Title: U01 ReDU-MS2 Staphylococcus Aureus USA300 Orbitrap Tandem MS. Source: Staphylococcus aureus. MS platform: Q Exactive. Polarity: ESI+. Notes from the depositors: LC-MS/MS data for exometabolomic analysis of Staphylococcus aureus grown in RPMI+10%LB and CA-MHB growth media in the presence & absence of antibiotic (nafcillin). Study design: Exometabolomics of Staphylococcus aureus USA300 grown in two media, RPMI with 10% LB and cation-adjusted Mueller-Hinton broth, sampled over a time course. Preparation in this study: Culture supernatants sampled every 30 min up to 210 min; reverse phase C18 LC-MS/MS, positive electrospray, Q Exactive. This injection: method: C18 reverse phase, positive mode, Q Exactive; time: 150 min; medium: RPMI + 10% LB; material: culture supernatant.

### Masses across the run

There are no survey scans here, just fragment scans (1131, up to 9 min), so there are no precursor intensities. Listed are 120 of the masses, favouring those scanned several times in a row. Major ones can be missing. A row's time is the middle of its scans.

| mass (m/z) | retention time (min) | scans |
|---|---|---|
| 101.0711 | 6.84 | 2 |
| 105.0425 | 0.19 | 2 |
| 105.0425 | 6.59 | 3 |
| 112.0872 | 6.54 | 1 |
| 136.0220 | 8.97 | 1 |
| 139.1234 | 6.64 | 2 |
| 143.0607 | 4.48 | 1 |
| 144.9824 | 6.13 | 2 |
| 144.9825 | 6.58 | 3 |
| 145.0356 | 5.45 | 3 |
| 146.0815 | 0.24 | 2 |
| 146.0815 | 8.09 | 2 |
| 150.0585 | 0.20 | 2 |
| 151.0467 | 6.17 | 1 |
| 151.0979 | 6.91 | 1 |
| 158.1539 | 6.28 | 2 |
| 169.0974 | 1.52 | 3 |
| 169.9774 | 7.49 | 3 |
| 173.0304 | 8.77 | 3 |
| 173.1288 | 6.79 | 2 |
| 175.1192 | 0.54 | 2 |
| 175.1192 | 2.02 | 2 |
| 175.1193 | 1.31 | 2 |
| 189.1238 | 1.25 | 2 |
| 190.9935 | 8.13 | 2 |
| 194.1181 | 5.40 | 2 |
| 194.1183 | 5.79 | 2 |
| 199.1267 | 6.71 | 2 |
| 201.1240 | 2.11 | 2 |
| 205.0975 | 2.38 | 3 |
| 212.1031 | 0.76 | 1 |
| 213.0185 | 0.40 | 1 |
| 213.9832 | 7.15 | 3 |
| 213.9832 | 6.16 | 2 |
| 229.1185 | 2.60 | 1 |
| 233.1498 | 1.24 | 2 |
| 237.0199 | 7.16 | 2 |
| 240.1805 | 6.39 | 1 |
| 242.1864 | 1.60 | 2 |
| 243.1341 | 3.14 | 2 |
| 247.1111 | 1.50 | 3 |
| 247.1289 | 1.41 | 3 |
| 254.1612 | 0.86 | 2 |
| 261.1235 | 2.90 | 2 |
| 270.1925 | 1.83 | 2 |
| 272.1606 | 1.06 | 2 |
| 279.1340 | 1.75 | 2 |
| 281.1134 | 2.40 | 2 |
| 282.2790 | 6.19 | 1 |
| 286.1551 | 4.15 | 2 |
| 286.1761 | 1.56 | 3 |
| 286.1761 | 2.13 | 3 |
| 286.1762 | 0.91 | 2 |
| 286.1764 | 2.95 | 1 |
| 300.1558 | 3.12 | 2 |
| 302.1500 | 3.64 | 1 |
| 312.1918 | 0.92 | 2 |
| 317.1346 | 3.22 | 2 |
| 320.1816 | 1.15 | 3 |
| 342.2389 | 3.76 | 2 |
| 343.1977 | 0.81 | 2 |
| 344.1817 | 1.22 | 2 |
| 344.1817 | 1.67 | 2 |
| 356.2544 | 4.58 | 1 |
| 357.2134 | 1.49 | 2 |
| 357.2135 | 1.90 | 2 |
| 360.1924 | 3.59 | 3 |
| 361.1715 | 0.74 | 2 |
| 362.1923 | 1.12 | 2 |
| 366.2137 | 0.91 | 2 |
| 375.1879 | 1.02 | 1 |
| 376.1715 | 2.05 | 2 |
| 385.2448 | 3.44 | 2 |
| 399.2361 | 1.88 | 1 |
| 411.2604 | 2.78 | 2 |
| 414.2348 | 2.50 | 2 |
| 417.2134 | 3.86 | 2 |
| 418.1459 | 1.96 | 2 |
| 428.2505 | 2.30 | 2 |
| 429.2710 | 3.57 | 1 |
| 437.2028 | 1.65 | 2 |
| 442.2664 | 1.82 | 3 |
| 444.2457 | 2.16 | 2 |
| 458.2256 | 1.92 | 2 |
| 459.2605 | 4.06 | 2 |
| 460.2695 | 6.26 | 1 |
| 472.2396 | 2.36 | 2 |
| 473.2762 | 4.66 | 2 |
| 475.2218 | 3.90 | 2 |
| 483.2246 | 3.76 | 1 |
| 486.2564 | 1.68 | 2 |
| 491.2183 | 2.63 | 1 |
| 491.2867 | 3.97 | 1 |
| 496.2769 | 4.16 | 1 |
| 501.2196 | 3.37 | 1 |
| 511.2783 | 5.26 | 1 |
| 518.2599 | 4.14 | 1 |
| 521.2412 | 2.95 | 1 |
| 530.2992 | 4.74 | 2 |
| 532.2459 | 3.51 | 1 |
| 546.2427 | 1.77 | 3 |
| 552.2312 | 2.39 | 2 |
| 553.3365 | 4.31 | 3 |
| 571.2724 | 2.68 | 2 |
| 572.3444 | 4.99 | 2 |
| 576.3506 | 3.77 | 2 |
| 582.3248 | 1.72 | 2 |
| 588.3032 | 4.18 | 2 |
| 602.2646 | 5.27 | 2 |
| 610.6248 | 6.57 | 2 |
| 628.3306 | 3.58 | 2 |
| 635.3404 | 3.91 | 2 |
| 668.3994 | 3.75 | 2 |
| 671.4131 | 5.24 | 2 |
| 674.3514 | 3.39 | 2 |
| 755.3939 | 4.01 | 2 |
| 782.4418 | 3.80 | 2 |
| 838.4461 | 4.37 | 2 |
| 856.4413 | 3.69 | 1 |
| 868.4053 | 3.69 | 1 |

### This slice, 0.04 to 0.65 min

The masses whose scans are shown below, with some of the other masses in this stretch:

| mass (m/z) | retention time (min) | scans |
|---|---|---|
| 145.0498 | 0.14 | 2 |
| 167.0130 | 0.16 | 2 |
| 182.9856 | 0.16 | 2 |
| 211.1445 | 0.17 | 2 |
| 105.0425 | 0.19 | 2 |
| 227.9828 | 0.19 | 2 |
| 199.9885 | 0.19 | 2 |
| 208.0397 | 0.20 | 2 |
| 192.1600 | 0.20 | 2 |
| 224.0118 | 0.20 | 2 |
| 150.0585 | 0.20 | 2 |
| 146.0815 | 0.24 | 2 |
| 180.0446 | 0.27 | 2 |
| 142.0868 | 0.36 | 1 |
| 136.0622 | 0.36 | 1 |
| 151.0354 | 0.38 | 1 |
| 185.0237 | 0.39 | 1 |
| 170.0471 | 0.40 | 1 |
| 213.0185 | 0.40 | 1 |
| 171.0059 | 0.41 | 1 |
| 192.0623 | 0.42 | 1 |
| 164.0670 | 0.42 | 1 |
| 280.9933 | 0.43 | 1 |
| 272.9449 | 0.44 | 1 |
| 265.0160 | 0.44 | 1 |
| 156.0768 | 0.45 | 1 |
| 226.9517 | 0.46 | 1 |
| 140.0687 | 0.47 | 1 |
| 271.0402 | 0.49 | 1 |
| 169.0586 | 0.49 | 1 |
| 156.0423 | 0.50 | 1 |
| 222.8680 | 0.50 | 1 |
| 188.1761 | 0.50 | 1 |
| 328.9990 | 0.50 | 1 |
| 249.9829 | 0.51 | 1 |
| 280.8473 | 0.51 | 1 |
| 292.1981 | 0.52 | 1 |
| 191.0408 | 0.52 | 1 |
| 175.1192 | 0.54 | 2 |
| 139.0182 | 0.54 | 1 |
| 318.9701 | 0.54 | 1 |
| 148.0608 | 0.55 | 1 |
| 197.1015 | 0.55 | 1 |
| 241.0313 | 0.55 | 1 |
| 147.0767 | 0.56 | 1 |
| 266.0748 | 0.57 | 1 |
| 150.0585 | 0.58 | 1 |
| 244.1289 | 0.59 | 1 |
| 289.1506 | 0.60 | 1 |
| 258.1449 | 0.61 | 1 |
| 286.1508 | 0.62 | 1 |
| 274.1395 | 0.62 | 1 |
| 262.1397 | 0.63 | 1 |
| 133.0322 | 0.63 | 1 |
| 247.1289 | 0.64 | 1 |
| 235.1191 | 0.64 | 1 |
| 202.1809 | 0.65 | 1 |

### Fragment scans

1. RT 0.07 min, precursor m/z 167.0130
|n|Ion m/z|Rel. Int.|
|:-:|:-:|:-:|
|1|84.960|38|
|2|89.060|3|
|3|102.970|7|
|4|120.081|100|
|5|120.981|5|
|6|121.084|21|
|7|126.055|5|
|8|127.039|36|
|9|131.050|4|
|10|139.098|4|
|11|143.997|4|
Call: Reads as calcium adduct ion (CaC5H7N2O2+). This scan alone may not settle the call.

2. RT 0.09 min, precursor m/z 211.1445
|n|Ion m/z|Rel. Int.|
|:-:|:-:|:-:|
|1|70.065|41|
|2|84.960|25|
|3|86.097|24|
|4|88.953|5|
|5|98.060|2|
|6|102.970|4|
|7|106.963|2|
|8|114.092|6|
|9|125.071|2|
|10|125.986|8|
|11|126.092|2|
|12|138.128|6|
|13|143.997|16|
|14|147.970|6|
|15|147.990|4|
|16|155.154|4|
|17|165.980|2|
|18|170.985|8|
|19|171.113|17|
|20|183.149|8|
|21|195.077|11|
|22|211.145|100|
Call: Ion formula C11H19N2O2+; adduct and structure open. Likely class: Carboxylic acids and derivatives.
Ranked candidates for C11H18N2O2 [M+H]+: Cyclo(proline-leucine), CC(C)CC1NC(=O)C2CCCN2C1=O 0.35; not listed 0.65
Assigned peaks: 70.065 C4H8N+; 86.097 C5H12N+; 98.060 C5H8NO+; 114.092 C6H12NO+ loss of C5H7NO; 125.071 C6H9N2O+ loss of C5H10O; 138.128 C9H16N+ loss of C2H3NO2; 155.154 C9H19N2+ loss of C2O2; 171.113 C8H15N2O2+ loss of C3H4; 183.149 C10H19N2O+ loss of CO; 211.145 C11H19N2O2+ precursor

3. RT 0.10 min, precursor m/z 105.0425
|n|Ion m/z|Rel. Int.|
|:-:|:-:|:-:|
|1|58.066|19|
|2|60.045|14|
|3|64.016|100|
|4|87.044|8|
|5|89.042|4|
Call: Small ions: 60.045 C2H6NO+. No formula scored well. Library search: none.

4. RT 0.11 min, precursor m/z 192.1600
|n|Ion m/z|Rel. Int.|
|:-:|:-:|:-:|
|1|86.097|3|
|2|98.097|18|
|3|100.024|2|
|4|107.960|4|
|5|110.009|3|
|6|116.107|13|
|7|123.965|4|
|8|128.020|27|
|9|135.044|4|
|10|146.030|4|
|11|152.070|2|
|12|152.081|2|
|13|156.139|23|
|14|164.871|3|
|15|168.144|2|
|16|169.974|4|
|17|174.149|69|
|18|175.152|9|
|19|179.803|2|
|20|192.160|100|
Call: Precursor loses H2O to 174.149, 2 H2O to 156.139. Small ions: 174.149 C9H20NO2+, 116.107 C6H14NO+. No formula scored well. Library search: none.

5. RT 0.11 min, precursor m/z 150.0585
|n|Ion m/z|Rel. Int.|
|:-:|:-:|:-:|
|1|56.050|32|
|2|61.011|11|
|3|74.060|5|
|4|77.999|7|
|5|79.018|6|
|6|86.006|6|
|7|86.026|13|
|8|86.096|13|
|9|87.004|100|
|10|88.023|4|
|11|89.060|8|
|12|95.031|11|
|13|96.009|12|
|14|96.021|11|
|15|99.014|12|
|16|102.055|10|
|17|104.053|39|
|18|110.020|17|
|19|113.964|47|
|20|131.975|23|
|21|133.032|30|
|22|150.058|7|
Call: Ion formula C5H12NO2S+; adduct and structure open. Much of the strong signal is not assigned to this ion.

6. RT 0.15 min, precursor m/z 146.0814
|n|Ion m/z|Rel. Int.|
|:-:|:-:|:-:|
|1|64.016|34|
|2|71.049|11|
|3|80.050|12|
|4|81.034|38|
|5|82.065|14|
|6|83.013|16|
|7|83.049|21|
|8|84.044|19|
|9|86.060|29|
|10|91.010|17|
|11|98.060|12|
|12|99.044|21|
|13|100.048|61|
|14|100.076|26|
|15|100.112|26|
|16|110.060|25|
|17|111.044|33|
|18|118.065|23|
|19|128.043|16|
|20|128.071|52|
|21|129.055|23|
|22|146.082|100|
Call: Ion formula C6H12NO3+; adduct and structure open.
Assigned peaks: 71.049 C4H7O+ loss of C2H5NO2; 80.050 C5H6N+; 81.034 C5H5O+; 82.065 C5H8N+ loss of CH2O2 + H2O; 83.013 C4H3O2+; 83.049 C5H7O+ loss of CH5NO2; 84.044 C4H6NO+ loss of C2H6O2; 86.060 C4H8NO+ loss of C2H4O2; 98.060 C5H8NO+ loss of CH4O2; 99.044 C5H7O2+ loss of CH5NO; 100.076 C5H10NO+ loss of CH2O2; 110.060 C6H8NO+ loss of 2 H2O; 111.044 C6H7O2+ loss of H2O + NH3; 128.071 C6H10NO2+ loss of H2O; 129.055 C6H9O3+ loss of NH3; 146.082 C6H12NO3+ precursor

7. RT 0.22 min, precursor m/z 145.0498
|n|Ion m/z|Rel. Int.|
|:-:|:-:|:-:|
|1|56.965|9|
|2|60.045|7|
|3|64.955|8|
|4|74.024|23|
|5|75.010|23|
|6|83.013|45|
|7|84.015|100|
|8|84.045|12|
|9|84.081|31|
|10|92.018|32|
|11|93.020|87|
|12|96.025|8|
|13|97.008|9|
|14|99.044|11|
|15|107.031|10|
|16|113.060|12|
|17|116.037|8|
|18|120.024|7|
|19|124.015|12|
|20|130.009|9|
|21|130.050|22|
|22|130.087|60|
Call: Precursor loses CH2O2 to 99.044. Small ions: 113.060 C6H9O2+, 99.044 C5H7O2+, 84.045 C4H6NO+, 83.013 C4H3O2+, 74.024 C2H4NO2+. No formula scored well. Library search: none.

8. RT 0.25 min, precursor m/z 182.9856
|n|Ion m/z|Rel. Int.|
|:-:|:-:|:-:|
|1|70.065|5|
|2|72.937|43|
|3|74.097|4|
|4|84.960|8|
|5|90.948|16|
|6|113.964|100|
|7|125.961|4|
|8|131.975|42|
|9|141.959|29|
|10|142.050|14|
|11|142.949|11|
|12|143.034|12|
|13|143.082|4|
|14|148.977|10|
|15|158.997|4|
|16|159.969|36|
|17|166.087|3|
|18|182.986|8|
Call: Likely inorganic or metal-containing ion.

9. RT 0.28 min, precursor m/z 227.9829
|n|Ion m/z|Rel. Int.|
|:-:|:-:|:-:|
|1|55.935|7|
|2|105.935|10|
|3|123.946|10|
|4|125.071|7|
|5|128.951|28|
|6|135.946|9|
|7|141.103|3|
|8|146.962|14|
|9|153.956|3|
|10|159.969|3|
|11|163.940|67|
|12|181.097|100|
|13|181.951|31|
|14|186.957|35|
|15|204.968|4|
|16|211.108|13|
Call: Likely inorganic or metal-containing ion.

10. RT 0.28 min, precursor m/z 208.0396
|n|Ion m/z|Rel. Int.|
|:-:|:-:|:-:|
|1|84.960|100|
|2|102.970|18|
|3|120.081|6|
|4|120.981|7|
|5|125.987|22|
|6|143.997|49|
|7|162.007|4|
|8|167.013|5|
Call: Reads as calcium adduct ion (CaC7H10N3O2+).

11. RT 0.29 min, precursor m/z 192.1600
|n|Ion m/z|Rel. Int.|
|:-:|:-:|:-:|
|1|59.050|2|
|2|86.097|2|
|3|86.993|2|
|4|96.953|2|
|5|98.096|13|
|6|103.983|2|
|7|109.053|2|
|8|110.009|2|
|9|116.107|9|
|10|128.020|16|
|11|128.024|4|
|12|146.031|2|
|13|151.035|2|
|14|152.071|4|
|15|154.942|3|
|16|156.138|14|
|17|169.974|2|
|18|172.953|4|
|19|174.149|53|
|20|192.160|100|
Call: [M+H]+ of C9H21NO3, probably Triisopropanolamine, CC(O)CN(CC(C)O)CC(C)O. Likely class: Organonitrogen compounds.
Ranked candidates for C9H21NO3 [M+H]+: Triisopropanolamine, CC(O)CN(CC(C)O)CC(C)O 0.90; not listed 0.10
Assigned peaks: 86.097 C5H12N+; 98.096 C6H12N+; 116.107 C6H14NO+ loss of C3H8O2; 156.138 C9H18NO+ loss of 2 H2O; 174.149 C9H20NO2+ loss of H2O; 192.160 C9H22NO3+ precursor

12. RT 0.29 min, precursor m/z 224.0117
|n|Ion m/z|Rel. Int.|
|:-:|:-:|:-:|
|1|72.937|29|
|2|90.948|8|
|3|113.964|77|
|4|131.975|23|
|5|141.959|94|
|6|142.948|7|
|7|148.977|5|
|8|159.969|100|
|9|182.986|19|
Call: Likely inorganic or metal-containing ion.

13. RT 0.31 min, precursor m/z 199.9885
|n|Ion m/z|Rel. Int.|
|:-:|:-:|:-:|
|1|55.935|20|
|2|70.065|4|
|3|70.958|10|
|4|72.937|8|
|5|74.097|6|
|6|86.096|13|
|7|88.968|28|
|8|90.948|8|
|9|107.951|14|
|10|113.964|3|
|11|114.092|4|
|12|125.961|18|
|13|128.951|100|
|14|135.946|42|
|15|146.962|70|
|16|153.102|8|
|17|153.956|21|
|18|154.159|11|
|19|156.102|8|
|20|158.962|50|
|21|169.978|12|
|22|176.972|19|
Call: Likely inorganic or metal-containing ion.

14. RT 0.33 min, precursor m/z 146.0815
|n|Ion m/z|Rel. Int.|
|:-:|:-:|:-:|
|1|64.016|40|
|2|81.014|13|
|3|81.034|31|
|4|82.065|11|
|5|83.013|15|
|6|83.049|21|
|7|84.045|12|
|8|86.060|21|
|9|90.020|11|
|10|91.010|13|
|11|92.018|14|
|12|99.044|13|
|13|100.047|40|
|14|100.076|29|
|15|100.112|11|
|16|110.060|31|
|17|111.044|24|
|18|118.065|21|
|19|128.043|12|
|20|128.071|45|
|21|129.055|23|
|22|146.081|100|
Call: Ion formula C6H12NO3+; adduct and structure open.
Assigned peaks: 81.034 C5H5O+; 82.065 C5H8N+ loss of CH2O2 + H2O; 83.013 C4H3O2+; 83.049 C5H7O+ loss of CH5NO2; 84.045 C4H6NO+ loss of C2H6O2; 86.060 C4H8NO+ loss of C2H4O2; 90.020 C2H4NO3+ loss of C4H8; 99.044 C5H7O2+ loss of CH5NO; 100.076 C5H10NO+ loss of CH2O2; 110.060 C6H8NO+ loss of 2 H2O; 111.044 C6H7O2+ loss of H2O + NH3; 128.071 C6H10NO2+ loss of H2O; 129.055 C6H9O3+ loss of NH3; 146.081 C6H12NO3+ precursor

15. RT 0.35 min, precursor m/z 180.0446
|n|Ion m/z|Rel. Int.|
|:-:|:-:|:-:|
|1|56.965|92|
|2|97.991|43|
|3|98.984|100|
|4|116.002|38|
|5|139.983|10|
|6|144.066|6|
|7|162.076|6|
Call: Reads as calcium adduct ion (CaC6H10N3O+).

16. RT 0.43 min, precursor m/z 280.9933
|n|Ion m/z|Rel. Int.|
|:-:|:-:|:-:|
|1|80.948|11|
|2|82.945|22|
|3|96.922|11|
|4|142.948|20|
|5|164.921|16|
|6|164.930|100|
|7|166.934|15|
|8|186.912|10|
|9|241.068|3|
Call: Likely inorganic or metal-containing ion.

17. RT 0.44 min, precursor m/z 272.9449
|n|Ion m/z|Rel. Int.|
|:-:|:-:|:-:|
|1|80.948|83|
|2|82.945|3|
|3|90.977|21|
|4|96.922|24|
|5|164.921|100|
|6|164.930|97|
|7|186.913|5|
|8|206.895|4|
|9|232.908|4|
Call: Likely inorganic or metal-containing ion.

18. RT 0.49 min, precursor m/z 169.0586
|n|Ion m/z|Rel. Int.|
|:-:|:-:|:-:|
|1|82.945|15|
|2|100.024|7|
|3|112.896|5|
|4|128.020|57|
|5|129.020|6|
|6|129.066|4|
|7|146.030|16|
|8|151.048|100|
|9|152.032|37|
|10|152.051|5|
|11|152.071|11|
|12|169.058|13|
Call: [M+Na]+ of C5H10N2O3, probably Glutamine, NC(=O)CCC(N)C(=O)O. Likely class: Carboxylic acids and derivatives.
Ranked candidates for C5H10N2O3 [M+Na]+: Glutamine, NC(=O)CCC(N)C(=O)O 0.88; not listed 0.12
Assigned peaks: 129.066 C5H9N2O2+ loss of HNaO; 151.048 C5H8N2NaO2+ loss of H2O; 152.032 C5H7NNaO3+ loss of NH3; 169.058 C5H10N2NaO3+ precursor

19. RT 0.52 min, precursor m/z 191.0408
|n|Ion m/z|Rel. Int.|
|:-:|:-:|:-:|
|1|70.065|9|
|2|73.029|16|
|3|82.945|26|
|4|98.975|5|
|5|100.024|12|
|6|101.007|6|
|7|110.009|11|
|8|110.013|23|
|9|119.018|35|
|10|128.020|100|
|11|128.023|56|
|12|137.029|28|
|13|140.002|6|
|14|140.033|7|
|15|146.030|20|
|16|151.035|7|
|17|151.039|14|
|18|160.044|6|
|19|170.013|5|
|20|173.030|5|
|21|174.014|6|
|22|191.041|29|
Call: Appears at about the same time as scan 18, and together they fit one molecule, C5H10N2O3, as [M+Na]+ there and [M+2Na-H]+ here. From this scan alone: No formula scored well. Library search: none.

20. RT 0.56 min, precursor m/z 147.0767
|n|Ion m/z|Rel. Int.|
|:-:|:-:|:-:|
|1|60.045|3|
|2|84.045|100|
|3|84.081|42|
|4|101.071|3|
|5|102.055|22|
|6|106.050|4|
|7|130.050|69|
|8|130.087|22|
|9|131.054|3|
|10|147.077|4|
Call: Comes out with scan 18, and the two masses fit one molecule, C5H10N2O3, as [M+Na]+ there and [M+H]+ here. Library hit: Glutamine; C5H10N2O3; [M+H]+; NC(=O)CCC(N)C(=O)O. Class: Carboxylic acids and derivatives.
Assigned peaks: 84.045 C4H6NO+ loss of CH5NO2; 101.071 C4H9N2O+ loss of CH2O2; 102.055 C4H8NO2+ loss of CH3NO; 130.050 C5H8NO3+ loss of NH3; 147.077 C5H11N2O3+ precursor

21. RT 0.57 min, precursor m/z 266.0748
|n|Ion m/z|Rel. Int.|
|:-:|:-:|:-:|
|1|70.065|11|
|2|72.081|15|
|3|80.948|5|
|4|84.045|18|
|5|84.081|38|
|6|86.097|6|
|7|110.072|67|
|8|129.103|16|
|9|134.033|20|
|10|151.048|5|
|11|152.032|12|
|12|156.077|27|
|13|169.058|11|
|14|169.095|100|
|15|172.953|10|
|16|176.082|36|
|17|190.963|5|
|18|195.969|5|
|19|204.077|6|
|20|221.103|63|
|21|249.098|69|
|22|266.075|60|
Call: Best ion formula, uncertain: C9H13N3NaO5+. This ion alone may not settle the call.
Assigned peaks: 70.065 C4H8N+; 72.081 C4H10N+; 84.045 C4H6NO+; 84.081 C5H10N+; 86.097 C5H12N+; 110.072 C5H8N3+; 129.103 C6H13N2O+; 134.033 C4H5N3NaO+; 151.048 C5H8N2NaO2+; 152.032 C5H7NNaO3+; 156.077 C6H10N3O2+; 169.058 C5H10N2NaO3+ loss of C4H3NO2; 266.075 C9H13N3NaO5+ precursor

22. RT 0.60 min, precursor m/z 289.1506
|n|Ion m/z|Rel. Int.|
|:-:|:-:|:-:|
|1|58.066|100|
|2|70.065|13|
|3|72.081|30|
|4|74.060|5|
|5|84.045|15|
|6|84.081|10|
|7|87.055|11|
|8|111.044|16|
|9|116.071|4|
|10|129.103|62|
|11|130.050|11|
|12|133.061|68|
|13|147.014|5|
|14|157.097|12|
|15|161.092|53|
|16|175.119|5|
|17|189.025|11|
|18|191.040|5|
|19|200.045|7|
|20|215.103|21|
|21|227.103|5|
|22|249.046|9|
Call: Likely formula C11H20N4O5 ([M+H]+, ion C11H21N4O5+).
Ranked candidates for C11H20N4O5 [M+H]+: CCC(NC(=O)C(C)N)C(=O)NC(CC(N)=O)C(=O)O (in silico) 0.13; CCC(N)C(=O)NC(C)C(=O)NC(CC(N)=O)C(=O)O (in silico) 0.04; not listed 0.83
Assigned peaks: 58.066 C3H8N+; 70.065 C4H8N+; 72.081 C4H10N+; 74.060 C3H8NO+; 84.045 C4H6NO+; 84.081 C5H10N+; 87.055 C3H7N2O+; 111.044 C6H7O2+; 116.071 C5H10NO2+; 129.103 C6H13N2O+; 130.050 C5H8NO3+; 133.061 C4H9N2O3+; 157.097 C7H13N2O2+; 161.092 C6H13N2O3+; 175.119 C6H15N4O2+; 189.025 C4H5N4O5+; 215.103 C9H15N2O4+ loss of C2H6N2O; 227.103 C10H15N2O4+ loss of CH6N2O

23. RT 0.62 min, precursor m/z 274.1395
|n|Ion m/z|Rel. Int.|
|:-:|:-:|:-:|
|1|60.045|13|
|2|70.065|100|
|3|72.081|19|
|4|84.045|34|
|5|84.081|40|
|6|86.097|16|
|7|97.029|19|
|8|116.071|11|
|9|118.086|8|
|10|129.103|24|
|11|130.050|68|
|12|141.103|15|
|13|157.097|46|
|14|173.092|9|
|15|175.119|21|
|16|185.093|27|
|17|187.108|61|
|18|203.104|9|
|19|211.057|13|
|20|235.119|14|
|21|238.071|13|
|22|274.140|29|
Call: Likely formula C11H19N3O5 ([M+H]+, ion C11H20N3O5+). Likely class: Polypeptides.
Assigned peaks: 60.045 C2H6NO+; 70.065 C4H8N+; 72.081 C4H10N+; 84.045 C4H6NO+; 84.081 C5H10N+; 86.097 C5H12N+; 97.029 C5H5O2+; 116.071 C5H10NO2+; 118.086 C5H12NO2+; 129.103 C6H13N2O+; 130.050 C5H8NO3+; 141.103 C7H13N2O+; 157.097 C7H13N2O2+; 173.092 C7H13N2O3+; 185.093 C8H13N2O3+ loss of C3H7NO2; 187.108 C8H15N2O3+ loss of C3H5NO2; 203.104 C8H15N2O4+ loss of C3H5NO; 274.140 C11H20N3O5+ precursor

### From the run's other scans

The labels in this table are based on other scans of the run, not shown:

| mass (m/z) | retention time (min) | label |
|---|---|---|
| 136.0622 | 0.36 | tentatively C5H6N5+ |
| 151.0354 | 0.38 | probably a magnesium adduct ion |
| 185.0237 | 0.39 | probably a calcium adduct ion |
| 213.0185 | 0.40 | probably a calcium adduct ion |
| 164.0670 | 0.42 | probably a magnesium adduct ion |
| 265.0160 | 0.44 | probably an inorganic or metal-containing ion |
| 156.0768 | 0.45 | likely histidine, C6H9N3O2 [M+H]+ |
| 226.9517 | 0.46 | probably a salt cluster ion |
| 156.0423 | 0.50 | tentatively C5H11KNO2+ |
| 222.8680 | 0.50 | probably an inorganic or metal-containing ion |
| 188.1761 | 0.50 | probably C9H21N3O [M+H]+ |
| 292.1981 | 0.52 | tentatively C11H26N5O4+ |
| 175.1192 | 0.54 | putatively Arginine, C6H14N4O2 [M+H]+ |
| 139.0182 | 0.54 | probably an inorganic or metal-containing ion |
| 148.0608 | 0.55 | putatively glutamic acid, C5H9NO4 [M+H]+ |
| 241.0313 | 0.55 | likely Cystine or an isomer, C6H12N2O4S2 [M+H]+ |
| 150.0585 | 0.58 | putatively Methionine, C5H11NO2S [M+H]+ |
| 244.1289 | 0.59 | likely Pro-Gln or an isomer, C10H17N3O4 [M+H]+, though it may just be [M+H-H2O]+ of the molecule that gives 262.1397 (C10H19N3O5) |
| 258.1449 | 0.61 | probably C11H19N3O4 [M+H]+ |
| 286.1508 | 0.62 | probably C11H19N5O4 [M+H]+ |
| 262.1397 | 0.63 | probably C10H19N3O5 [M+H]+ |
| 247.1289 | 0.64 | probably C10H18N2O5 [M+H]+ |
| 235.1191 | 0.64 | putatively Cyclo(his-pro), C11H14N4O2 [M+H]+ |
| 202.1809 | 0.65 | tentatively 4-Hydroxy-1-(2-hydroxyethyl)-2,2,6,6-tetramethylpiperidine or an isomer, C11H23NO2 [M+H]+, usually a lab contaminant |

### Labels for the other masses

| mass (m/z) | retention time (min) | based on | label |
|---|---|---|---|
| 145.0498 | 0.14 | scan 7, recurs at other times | not assigned (perhaps background, or a peak's tail) |
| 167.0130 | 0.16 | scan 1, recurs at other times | probably a calcium adduct ion (perhaps background, or a peak's tail) |
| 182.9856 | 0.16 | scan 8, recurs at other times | probably an inorganic or metal-containing ion (perhaps background, or a peak's tail) |
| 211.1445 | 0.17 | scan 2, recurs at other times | C11H19N2O2+ (perhaps background, or a peak's tail) |
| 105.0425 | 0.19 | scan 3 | not assigned |
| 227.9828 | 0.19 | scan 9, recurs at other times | probably an inorganic or metal-containing ion (perhaps background, or a peak's tail) |
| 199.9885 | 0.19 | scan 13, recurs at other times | probably an inorganic or metal-containing ion (perhaps background, or a peak's tail) |
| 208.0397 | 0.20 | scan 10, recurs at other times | probably a calcium adduct ion (perhaps background, or a peak's tail) |
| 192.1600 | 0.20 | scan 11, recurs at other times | likely Triisopropanolamine, C9H21NO3 [M+H]+, usually a lab contaminant (perhaps background, or a peak's tail) |
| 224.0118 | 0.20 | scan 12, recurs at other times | probably an inorganic or metal-containing ion (perhaps background, or a peak's tail) |
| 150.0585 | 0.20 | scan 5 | probably C5H12NO2S+ (the spectrum may be mixed) |
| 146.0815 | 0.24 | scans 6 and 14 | C6H12NO3+ |
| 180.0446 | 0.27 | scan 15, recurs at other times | probably a calcium adduct ion (perhaps background, or a peak's tail) |
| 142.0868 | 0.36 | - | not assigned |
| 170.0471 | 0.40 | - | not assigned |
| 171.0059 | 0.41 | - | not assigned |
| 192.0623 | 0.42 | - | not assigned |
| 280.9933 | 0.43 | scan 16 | probably an inorganic or metal-containing ion |
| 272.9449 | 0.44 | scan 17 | probably an inorganic or metal-containing ion |
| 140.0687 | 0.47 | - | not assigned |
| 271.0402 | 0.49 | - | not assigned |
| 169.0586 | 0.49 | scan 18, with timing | probably [M+Na]+ of the molecule that gives 147.0767 (putatively Glutamine) |
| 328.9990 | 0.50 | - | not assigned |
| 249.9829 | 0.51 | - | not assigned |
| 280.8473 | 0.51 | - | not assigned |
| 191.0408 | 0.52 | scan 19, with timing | probably [M+2Na-H]+ of the molecule that gives 147.0767 (putatively Glutamine) |
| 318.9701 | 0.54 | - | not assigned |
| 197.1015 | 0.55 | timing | probably [M+Na]+ of the molecule that gives 175.1192 (putatively Arginine) |
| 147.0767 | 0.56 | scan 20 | putatively Glutamine, C5H10N2O3 [M+H]+ |
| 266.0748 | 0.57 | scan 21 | tentatively C9H13N3NaO5+ |
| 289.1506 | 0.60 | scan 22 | probably C11H20N4O5 [M+H]+ |
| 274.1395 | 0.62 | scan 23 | probably C11H19N3O5 [M+H]+ |
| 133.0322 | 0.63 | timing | probably [M+H-NH3]+ of the molecule that gives 150.0585 (putatively Methionine) |

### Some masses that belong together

- At 0.54 min, 2 masses probably come from one molecule, putatively Arginine (C6H14N4O2): 175.1192 [M+H]+ and 197.1015 [M+Na]+.
- At 0.56 min, 3 masses probably come from one molecule, putatively Glutamine (C5H10N2O3): 147.0767 [M+H]+, 169.0586 [M+Na]+ and 191.0408 [M+2Na-H]+.
- At 0.58 min, 2 masses probably come from one molecule, putatively Methionine (C5H11NO2S): 150.0585 [M+H]+ and 133.0322 [M+H-NH3]+.